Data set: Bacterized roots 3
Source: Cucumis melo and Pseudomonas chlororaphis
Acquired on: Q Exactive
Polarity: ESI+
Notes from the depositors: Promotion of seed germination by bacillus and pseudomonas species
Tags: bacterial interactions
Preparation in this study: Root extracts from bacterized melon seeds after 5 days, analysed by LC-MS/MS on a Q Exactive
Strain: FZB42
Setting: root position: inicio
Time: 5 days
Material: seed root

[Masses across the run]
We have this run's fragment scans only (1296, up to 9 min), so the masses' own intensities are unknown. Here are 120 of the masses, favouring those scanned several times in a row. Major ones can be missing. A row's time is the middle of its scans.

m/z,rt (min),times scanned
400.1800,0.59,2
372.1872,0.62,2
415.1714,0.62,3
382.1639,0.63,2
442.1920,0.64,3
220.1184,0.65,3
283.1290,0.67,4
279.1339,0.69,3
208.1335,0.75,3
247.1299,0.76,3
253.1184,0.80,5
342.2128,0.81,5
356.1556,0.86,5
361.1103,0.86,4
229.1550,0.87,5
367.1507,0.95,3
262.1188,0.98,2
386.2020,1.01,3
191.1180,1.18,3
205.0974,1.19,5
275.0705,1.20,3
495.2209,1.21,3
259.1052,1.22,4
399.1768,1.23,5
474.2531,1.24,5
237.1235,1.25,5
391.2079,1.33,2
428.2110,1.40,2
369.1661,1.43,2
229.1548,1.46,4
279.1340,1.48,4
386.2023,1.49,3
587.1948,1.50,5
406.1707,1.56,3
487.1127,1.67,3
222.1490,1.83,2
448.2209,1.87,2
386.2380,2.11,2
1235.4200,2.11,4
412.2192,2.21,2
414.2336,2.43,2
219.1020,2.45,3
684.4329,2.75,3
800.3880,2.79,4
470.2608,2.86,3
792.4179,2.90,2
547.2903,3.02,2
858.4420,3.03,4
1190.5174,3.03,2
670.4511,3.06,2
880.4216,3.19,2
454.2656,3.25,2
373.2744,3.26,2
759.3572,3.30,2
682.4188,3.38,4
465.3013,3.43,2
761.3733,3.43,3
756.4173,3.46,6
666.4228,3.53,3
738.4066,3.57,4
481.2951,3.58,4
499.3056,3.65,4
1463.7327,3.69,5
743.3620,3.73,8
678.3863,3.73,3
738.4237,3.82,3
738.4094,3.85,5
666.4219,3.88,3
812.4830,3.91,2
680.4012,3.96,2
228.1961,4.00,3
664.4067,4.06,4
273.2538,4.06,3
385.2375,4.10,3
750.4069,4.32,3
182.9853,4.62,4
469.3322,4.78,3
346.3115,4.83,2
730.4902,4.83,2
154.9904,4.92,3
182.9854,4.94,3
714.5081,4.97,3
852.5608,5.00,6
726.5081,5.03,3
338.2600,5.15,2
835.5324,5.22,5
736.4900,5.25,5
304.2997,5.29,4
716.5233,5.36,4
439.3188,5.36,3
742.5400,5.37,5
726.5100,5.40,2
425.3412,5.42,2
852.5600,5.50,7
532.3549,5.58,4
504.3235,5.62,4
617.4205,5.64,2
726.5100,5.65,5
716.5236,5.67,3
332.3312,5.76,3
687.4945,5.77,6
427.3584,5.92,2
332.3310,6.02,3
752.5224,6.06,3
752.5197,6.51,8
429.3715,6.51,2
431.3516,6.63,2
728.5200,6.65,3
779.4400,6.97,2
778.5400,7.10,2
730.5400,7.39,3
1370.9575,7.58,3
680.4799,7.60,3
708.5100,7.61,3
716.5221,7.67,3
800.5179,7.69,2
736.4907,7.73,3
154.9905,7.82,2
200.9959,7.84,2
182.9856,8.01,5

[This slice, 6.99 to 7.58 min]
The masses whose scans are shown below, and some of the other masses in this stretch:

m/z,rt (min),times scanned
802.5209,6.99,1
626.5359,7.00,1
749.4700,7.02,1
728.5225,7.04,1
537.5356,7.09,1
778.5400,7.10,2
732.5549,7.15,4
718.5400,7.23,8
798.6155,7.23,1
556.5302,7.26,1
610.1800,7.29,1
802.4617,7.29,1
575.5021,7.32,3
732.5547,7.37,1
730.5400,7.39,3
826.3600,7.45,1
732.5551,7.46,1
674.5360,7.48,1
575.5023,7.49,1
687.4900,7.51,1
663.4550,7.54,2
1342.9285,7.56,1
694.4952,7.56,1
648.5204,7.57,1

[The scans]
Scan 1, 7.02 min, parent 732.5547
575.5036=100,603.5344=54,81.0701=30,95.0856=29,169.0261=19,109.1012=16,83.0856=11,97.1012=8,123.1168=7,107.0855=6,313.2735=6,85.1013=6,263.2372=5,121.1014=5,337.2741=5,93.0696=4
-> Likely formula C40H75O8P ([M+NH4]+, ion C40H79NO8P+).
Peak assignments:
- 603.5344 C39H71O4+
- 575.5036 C37H67O4+
- 337.2741 C21H37O3+
- 313.2735 C19H37O3+
- 263.2372 C18H31O+
- 169.0261 C4H10O5P+
- 123.1168 C9H15+
- 121.1014 C9H13+
- 109.1012 C8H13+
- 107.0855 C8H11+
- 97.1012 C7H13+
- 95.0856 C7H11+
- 93.0696 C7H9+
- 85.1013 C6H13+
- 83.0856 C6H11+
- 81.0701 C6H9+

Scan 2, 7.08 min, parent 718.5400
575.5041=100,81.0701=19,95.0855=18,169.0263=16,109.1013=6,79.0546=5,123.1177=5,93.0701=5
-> [M+NH4]+ of C39H73O8P; a weak lead is 1-palmitoyl-2-linoleoyl-glycero-3-phosphoethanol, CCCCCC=CCC=CCCCCCCCC(=O)OC(COC(=O)CCCCCCCCCCCCCCC)COP(=O)(O)OCC or something close to it.
Peak assignments:
- 575.5041 C37H67O4+
- 169.0263 C4H10O5P+
- 123.1177 C9H15+
- 109.1013 C8H13+
- 95.0855 C7H11+
- 93.0701 C7H9+
- 81.0701 C6H9+
- 79.0546 C6H7+

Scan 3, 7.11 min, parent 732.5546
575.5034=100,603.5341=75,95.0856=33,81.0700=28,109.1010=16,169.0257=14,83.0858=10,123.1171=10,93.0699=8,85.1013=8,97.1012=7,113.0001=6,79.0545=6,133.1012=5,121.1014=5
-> Likely formula C40H75O8P ([M+NH4]+, ion C40H79NO8P+). Likely class: Glycerophospholipids.
Peak assignments:
- 603.5341 C39H71O4+
- 575.5034 C37H67O4+
- 169.0257 C4H10O5P+
- 133.1012 C10H13+
- 123.1171 C9H15+
- 121.1014 C9H13+
- 113.0001 CH6O4P+
- 109.1010 C8H13+
- 97.1012 C7H13+
- 95.0856 C7H11+
- 93.0699 C7H9+
- 85.1013 C6H13+
- 83.0858 C6H11+
- 81.0700 C6H9+
- 79.0545 C6H7+

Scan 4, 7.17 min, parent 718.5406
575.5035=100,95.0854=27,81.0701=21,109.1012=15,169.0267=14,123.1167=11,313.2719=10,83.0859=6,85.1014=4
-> [M+NH4]+ of C39H73O8P; a weak lead is 1-palmitoyl-2-linoleoyl-glycero-3-phosphoethanol, CCCCCC=CCC=CCCCCCCCC(=O)OC(COC(=O)CCCCCCCCCCCCCCC)COP(=O)(O)OCC or something close to it. Likely class: Glycerophospholipids.
Peak assignments:
- 575.5035 C37H67O4+
- 169.0267 C4H10O5P+
- 123.1167 C9H15+
- 109.1012 C8H13+
- 95.0854 C7H11+
- 85.1014 C6H13+
- 83.0859 C6H11+
- 81.0701 C6H9+

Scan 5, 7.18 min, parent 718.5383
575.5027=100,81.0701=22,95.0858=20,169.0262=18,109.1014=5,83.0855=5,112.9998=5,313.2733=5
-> [M+NH4]+ of C39H73O8P; a weak lead is 1-palmitoyl-2-linoleoyl-glycero-3-phosphoethanol, CCCCCC=CCC=CCCCCCCCC(=O)OC(COC(=O)CCCCCCCCCCCCCCC)COP(=O)(O)OCC or something close to it.
Peak assignments:
- 575.5027 C37H67O4+
- 313.2733 C19H37O3+
- 169.0262 C4H10O5P+
- 112.9998 CH6O4P+
- 109.1014 C8H13+
- 95.0858 C7H11+
- 83.0855 C6H11+
- 81.0701 C6H9+

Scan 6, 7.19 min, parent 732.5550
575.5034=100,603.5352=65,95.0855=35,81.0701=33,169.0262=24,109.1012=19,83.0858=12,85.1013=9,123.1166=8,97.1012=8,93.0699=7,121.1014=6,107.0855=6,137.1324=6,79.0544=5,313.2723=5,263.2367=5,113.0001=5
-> Likely formula C40H75O8P ([M+NH4]+, ion C40H79NO8P+).
Peak assignments:
- 603.5352 C39H71O4+
- 575.5034 C37H67O4+
- 263.2367 C18H31O+
- 169.0262 C4H10O5P+
- 137.1324 C10H17+
- 123.1166 C9H15+
- 121.1014 C9H13+
- 113.0001 CH6O4P+
- 109.1012 C8H13+
- 107.0855 C8H11+
- 97.1012 C7H13+
- 95.0855 C7H11+
- 93.0699 C7H9+
- 85.1013 C6H13+
- 83.0858 C6H11+
- 81.0701 C6H9+
- 79.0544 C6H7+

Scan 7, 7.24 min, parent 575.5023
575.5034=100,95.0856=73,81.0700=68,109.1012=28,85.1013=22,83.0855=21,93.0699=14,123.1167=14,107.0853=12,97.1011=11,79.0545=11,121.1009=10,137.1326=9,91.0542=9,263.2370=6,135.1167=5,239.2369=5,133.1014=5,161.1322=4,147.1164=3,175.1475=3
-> Formula candidates: C37H67O4+, score 0.67. Assuming C37H67O4+: assigned ions: 263.2370 C18H31O+, 239.2369 C16H31O+, 175.1475 C13H19+, 161.1322 C12H17+, 147.1164 C11H15+, 137.1326 C10H17+, 135.1167 C10H15+, 133.1014 C10H13+, 123.1167 C9H15+, 121.1009 C9H13+, 109.1012 C8H13+, 107.0853 C8H11+, 97.1011 C7H13+, 95.0856 C7H11+, 93.0699 C7H9+, 91.0542 C7H7+, 85.1013 C6H13+, 83.0855 C6H11+, 81.0700 C6H9+, 79.0545 C6H7+.

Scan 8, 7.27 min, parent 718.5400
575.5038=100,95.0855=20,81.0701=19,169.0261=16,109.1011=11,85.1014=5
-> [M+NH4]+ of C39H73O8P; a weak lead is 1-palmitoyl-2-linoleoyl-glycero-3-phosphoethanol, CCCCCC=CCC=CCCCCCCCC(=O)OC(COC(=O)CCCCCCCCCCCCCCC)COP(=O)(O)OCC or something close to it.
Peak assignments:
- 575.5038 C37H67O4+
- 169.0261 C4H10O5P+
- 109.1011 C8H13+
- 95.0855 C7H11+
- 85.1014 C6H13+
- 81.0701 C6H9+

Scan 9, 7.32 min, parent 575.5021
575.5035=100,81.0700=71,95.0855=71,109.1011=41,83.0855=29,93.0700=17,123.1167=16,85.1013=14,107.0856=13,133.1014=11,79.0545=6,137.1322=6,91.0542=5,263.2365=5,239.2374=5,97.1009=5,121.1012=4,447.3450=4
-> Fragments with one fitting formula: 137.1322 C10H17+, 133.1014 C10H13+, 123.1167 C9H15+, 121.1012 C9H13+, 109.1011 C8H13+, 107.0856 C8H11+, 97.1009 C7H13+, 95.0855 C7H11+, 93.0700 C7H9+, 91.0542 C7H7+, 85.1013 C6H13+, 83.0855 C6H11+, 81.0700 C6H9+, 79.0545 C6H7+. Formula candidates: C37H67O4+, score 0.48.

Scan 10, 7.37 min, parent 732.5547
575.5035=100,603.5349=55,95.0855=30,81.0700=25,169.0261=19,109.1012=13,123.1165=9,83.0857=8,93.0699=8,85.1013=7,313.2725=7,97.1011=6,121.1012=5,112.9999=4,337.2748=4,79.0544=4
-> Likely formula C40H75O8P ([M+NH4]+, ion C40H79NO8P+). Likely class: Glycerophospholipids.
Peak assignments:
- 603.5349 C39H71O4+
- 575.5035 C37H67O4+
- 337.2748 C21H37O3+
- 313.2725 C19H37O3+
- 169.0261 C4H10O5P+
- 123.1165 C9H15+
- 121.1012 C9H13+
- 112.9999 CH6O4P+
- 109.1012 C8H13+
- 97.1011 C7H13+
- 95.0855 C7H11+
- 93.0699 C7H9+
- 85.1013 C6H13+
- 83.0857 C6H11+
- 81.0700 C6H9+
- 79.0544 C6H7+

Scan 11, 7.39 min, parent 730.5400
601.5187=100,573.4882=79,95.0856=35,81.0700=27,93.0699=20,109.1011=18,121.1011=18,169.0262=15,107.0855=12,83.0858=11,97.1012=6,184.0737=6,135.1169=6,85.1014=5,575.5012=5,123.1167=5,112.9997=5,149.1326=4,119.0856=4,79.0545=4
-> Best ion formula, uncertain: C40H77NO8P+.
Peak assignments:
- 601.5187 C39H69O4+
- 575.5012 C37H67O4+
- 573.4882 C37H65O4+
- 184.0737 C5H15NO4P+
- 169.0262 C4H10O5P+
- 149.1326 C11H17+
- 135.1169 C10H15+
- 123.1167 C9H15+
- 121.1011 C9H13+
- 119.0856 C9H11+
- 112.9997 CH6O4P+
- 109.1011 C8H13+
- 107.0855 C8H11+
- 97.1012 C7H13+
- 95.0856 C7H11+
- 93.0699 C7H9+
- 85.1014 C6H13+
- 83.0858 C6H11+
- 81.0700 C6H9+
- 79.0545 C6H7+

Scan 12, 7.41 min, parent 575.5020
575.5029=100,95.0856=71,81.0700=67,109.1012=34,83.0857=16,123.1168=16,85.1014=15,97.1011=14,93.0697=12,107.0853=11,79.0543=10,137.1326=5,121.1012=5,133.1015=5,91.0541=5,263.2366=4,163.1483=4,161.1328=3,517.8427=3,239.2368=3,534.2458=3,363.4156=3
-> Best ion formula, uncertain: C37H67O4+. This spectrum alone may not be enough to confirm it.
Peak assignments:
- 575.5029 C37H67O4+ precursor
- 263.2366 C18H31O+
- 239.2368 C16H31O+
- 163.1483 C12H19+
- 161.1328 C12H17+
- 137.1326 C10H17+
- 133.1015 C10H13+
- 123.1168 C9H15+
- 121.1012 C9H13+
- 109.1012 C8H13+
- 107.0853 C8H11+
- 97.1011 C7H13+
- 95.0856 C7H11+
- 93.0697 C7H9+
- 91.0541 C7H7+
- 85.1014 C6H13+
- 83.0857 C6H11+
- 81.0700 C6H9+
- 79.0543 C6H7+

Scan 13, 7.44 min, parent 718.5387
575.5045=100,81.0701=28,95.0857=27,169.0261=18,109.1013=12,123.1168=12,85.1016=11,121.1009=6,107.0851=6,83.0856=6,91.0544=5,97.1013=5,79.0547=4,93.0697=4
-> [M+NH4]+ of C39H73O8P; a weak lead is 1-palmitoyl-2-linoleoyl-glycero-3-phosphoethanol, CCCCCC=CCC=CCCCCCCCC(=O)OC(COC(=O)CCCCCCCCCCCCCCC)COP(=O)(O)OCC or something close to it.
Peak assignments:
- 575.5045 C37H67O4+
- 169.0261 C4H10O5P+
- 123.1168 C9H15+
- 121.1009 C9H13+
- 109.1013 C8H13+
- 107.0851 C8H11+
- 97.1013 C7H13+
- 95.0857 C7H11+
- 93.0697 C7H9+
- 91.0544 C7H7+
- 85.1016 C6H13+
- 83.0856 C6H11+
- 81.0701 C6H9+
- 79.0547 C6H7+

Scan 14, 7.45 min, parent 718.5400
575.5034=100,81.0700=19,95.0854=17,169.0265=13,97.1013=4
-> [M+NH4]+ of C39H73O8P; a weak lead is 1-palmitoyl-2-linoleoyl-glycero-3-phosphoethanol, CCCCCC=CCC=CCCCCCCCC(=O)OC(COC(=O)CCCCCCCCCCCCCCC)COP(=O)(O)OCC or something close to it.
Peak assignments:
- 575.5034 C37H67O4+
- 169.0265 C4H10O5P+
- 97.1013 C7H13+
- 95.0854 C7H11+
- 81.0700 C6H9+

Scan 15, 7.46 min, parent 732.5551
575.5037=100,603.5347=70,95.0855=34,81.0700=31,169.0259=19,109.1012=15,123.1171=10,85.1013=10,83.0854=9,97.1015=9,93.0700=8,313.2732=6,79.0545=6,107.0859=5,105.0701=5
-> Likely formula C40H75O8P ([M+NH4]+, ion C40H79NO8P+).
Peak assignments:
- 603.5347 C39H71O4+
- 575.5037 C37H67O4+
- 313.2732 C19H37O3+
- 169.0259 C4H10O5P+
- 123.1171 C9H15+
- 109.1012 C8H13+
- 107.0859 C8H11+
- 105.0701 C8H9+
- 97.1015 C7H13+
- 95.0855 C7H11+
- 93.0700 C7H9+
- 85.1013 C6H13+
- 83.0854 C6H11+
- 81.0700 C6H9+
- 79.0545 C6H7+

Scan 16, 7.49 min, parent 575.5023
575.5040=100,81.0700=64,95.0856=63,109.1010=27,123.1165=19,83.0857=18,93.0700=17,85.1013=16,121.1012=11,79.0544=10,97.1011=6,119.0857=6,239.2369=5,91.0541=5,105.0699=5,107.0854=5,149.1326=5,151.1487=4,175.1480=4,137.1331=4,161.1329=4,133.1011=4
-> Best ion formula, uncertain: C37H67O4+. This spectrum alone may not be enough to confirm it.
Peak assignments:
- 575.5040 C37H67O4+ precursor
- 239.2369 C16H31O+
- 175.1480 C13H19+
- 161.1329 C12H17+
- 151.1487 C11H19+
- 149.1326 C11H17+
- 137.1331 C10H17+
- 133.1011 C10H13+
- 123.1165 C9H15+
- 121.1012 C9H13+
- 119.0857 C9H11+
- 109.1010 C8H13+
- 107.0854 C8H11+
- 105.0699 C8H9+
- 97.1011 C7H13+
- 95.0856 C7H11+
- 93.0700 C7H9+
- 91.0541 C7H7+
- 85.1013 C6H13+
- 83.0857 C6H11+
- 81.0700 C6H9+
- 79.0544 C6H7+

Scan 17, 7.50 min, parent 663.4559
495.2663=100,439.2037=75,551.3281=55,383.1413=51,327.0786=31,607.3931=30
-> [M+H]+ of C42H63O4P, probably Tris(2,4-di-tert-butylphenyl)phosphate, CC(C)(C)c1ccc(OP(=O)(Oc2ccc(C(C)(C)C)cc2C(C)(C)C)Oc2ccc(C(C)(C)C)cc2C(C)(C)C)c(C(C)(C)C)c1. Likely class: Organic phosphoric acids and derivatives.
Candidates for C42H63O4P [M+H]+, with the chance of each:
- Tris(2,4-di-tert-butylphenyl)phosphate, CC(C)(C)c1ccc(OP(=O)(Oc2ccc(C(C)(C)C)cc2C(C)(C)C)Oc2ccc(C(C)(C)C)cc2C(C)(C)C)c(C(C)(C)C)c1 76%
- tris(3,5-ditert-butylphenyl) phosphate, CC(C)(C)c1cc(OP(=O)(Oc2cc(C(C)(C)C)cc(C(C)(C)C)c2)Oc2cc(C(C)(C)C)cc(C(C)(C)C)c2)cc(C(C)(C)C)c1 4%
- other 20%
Peak assignments:
- 607.3931 C38H56O4P+ (C4H8 lost)
- 551.3281 C34H48O4P+
- 495.2663 C30H40O4P+
- 439.2037 C26H32O4P+
- 383.1413 C22H24O4P+
- 327.0786 C18H16O4P+

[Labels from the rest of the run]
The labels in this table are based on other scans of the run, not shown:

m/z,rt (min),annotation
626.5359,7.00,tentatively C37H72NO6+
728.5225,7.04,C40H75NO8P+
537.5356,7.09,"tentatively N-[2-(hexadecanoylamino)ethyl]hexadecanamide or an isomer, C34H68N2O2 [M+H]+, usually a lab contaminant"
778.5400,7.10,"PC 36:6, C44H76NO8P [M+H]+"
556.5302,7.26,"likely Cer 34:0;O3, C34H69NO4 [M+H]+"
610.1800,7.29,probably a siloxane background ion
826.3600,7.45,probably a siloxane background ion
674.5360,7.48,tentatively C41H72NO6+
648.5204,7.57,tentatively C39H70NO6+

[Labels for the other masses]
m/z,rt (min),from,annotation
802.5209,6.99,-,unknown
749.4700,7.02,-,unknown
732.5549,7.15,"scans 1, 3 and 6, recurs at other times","probably C40H75O8P [M+NH4]+ (perhaps background, or a peak's tail)"
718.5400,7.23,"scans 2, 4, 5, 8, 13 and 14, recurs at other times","tentatively 1-palmitoyl-2-linoleoyl-glycero-3-phosphoethanol or an isomer, C39H73O8P [M+NH4]+ (perhaps background, or a peak's tail)"
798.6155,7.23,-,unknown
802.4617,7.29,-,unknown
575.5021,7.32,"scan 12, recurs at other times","tentatively C37H67O4+ (perhaps background, or a peak's tail)"
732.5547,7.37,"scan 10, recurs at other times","probably C40H75O8P [M+NH4]+ (perhaps background, or a peak's tail)"
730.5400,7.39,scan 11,tentatively C40H77NO8P+
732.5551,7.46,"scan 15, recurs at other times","probably C40H75O8P [M+NH4]+ (perhaps background, or a peak's tail)"
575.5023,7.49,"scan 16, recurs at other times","tentatively C37H67O4+ (perhaps background, or a peak's tail)"
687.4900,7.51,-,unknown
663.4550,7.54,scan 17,"likely Tris(2,4-di-tert-butylphenyl)phosphate, C42H63O4P [M+H]+, usually a lab contaminant"
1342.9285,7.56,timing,"probably [2M+NH4]+ of the molecule that gives 663.4550 (likely Tris(2,4-di-tert-butylphenyl)phosphate), usually a lab contaminant"
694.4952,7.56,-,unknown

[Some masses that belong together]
- At 7.54 min, 2 masses probably come from one molecule, likely Tris(2,4-di-tert-butylphenyl)phosphate (C42H63O4P), usually a lab contaminant: 663.4550 [M+H]+ and 1342.9285 [2M+NH4]+.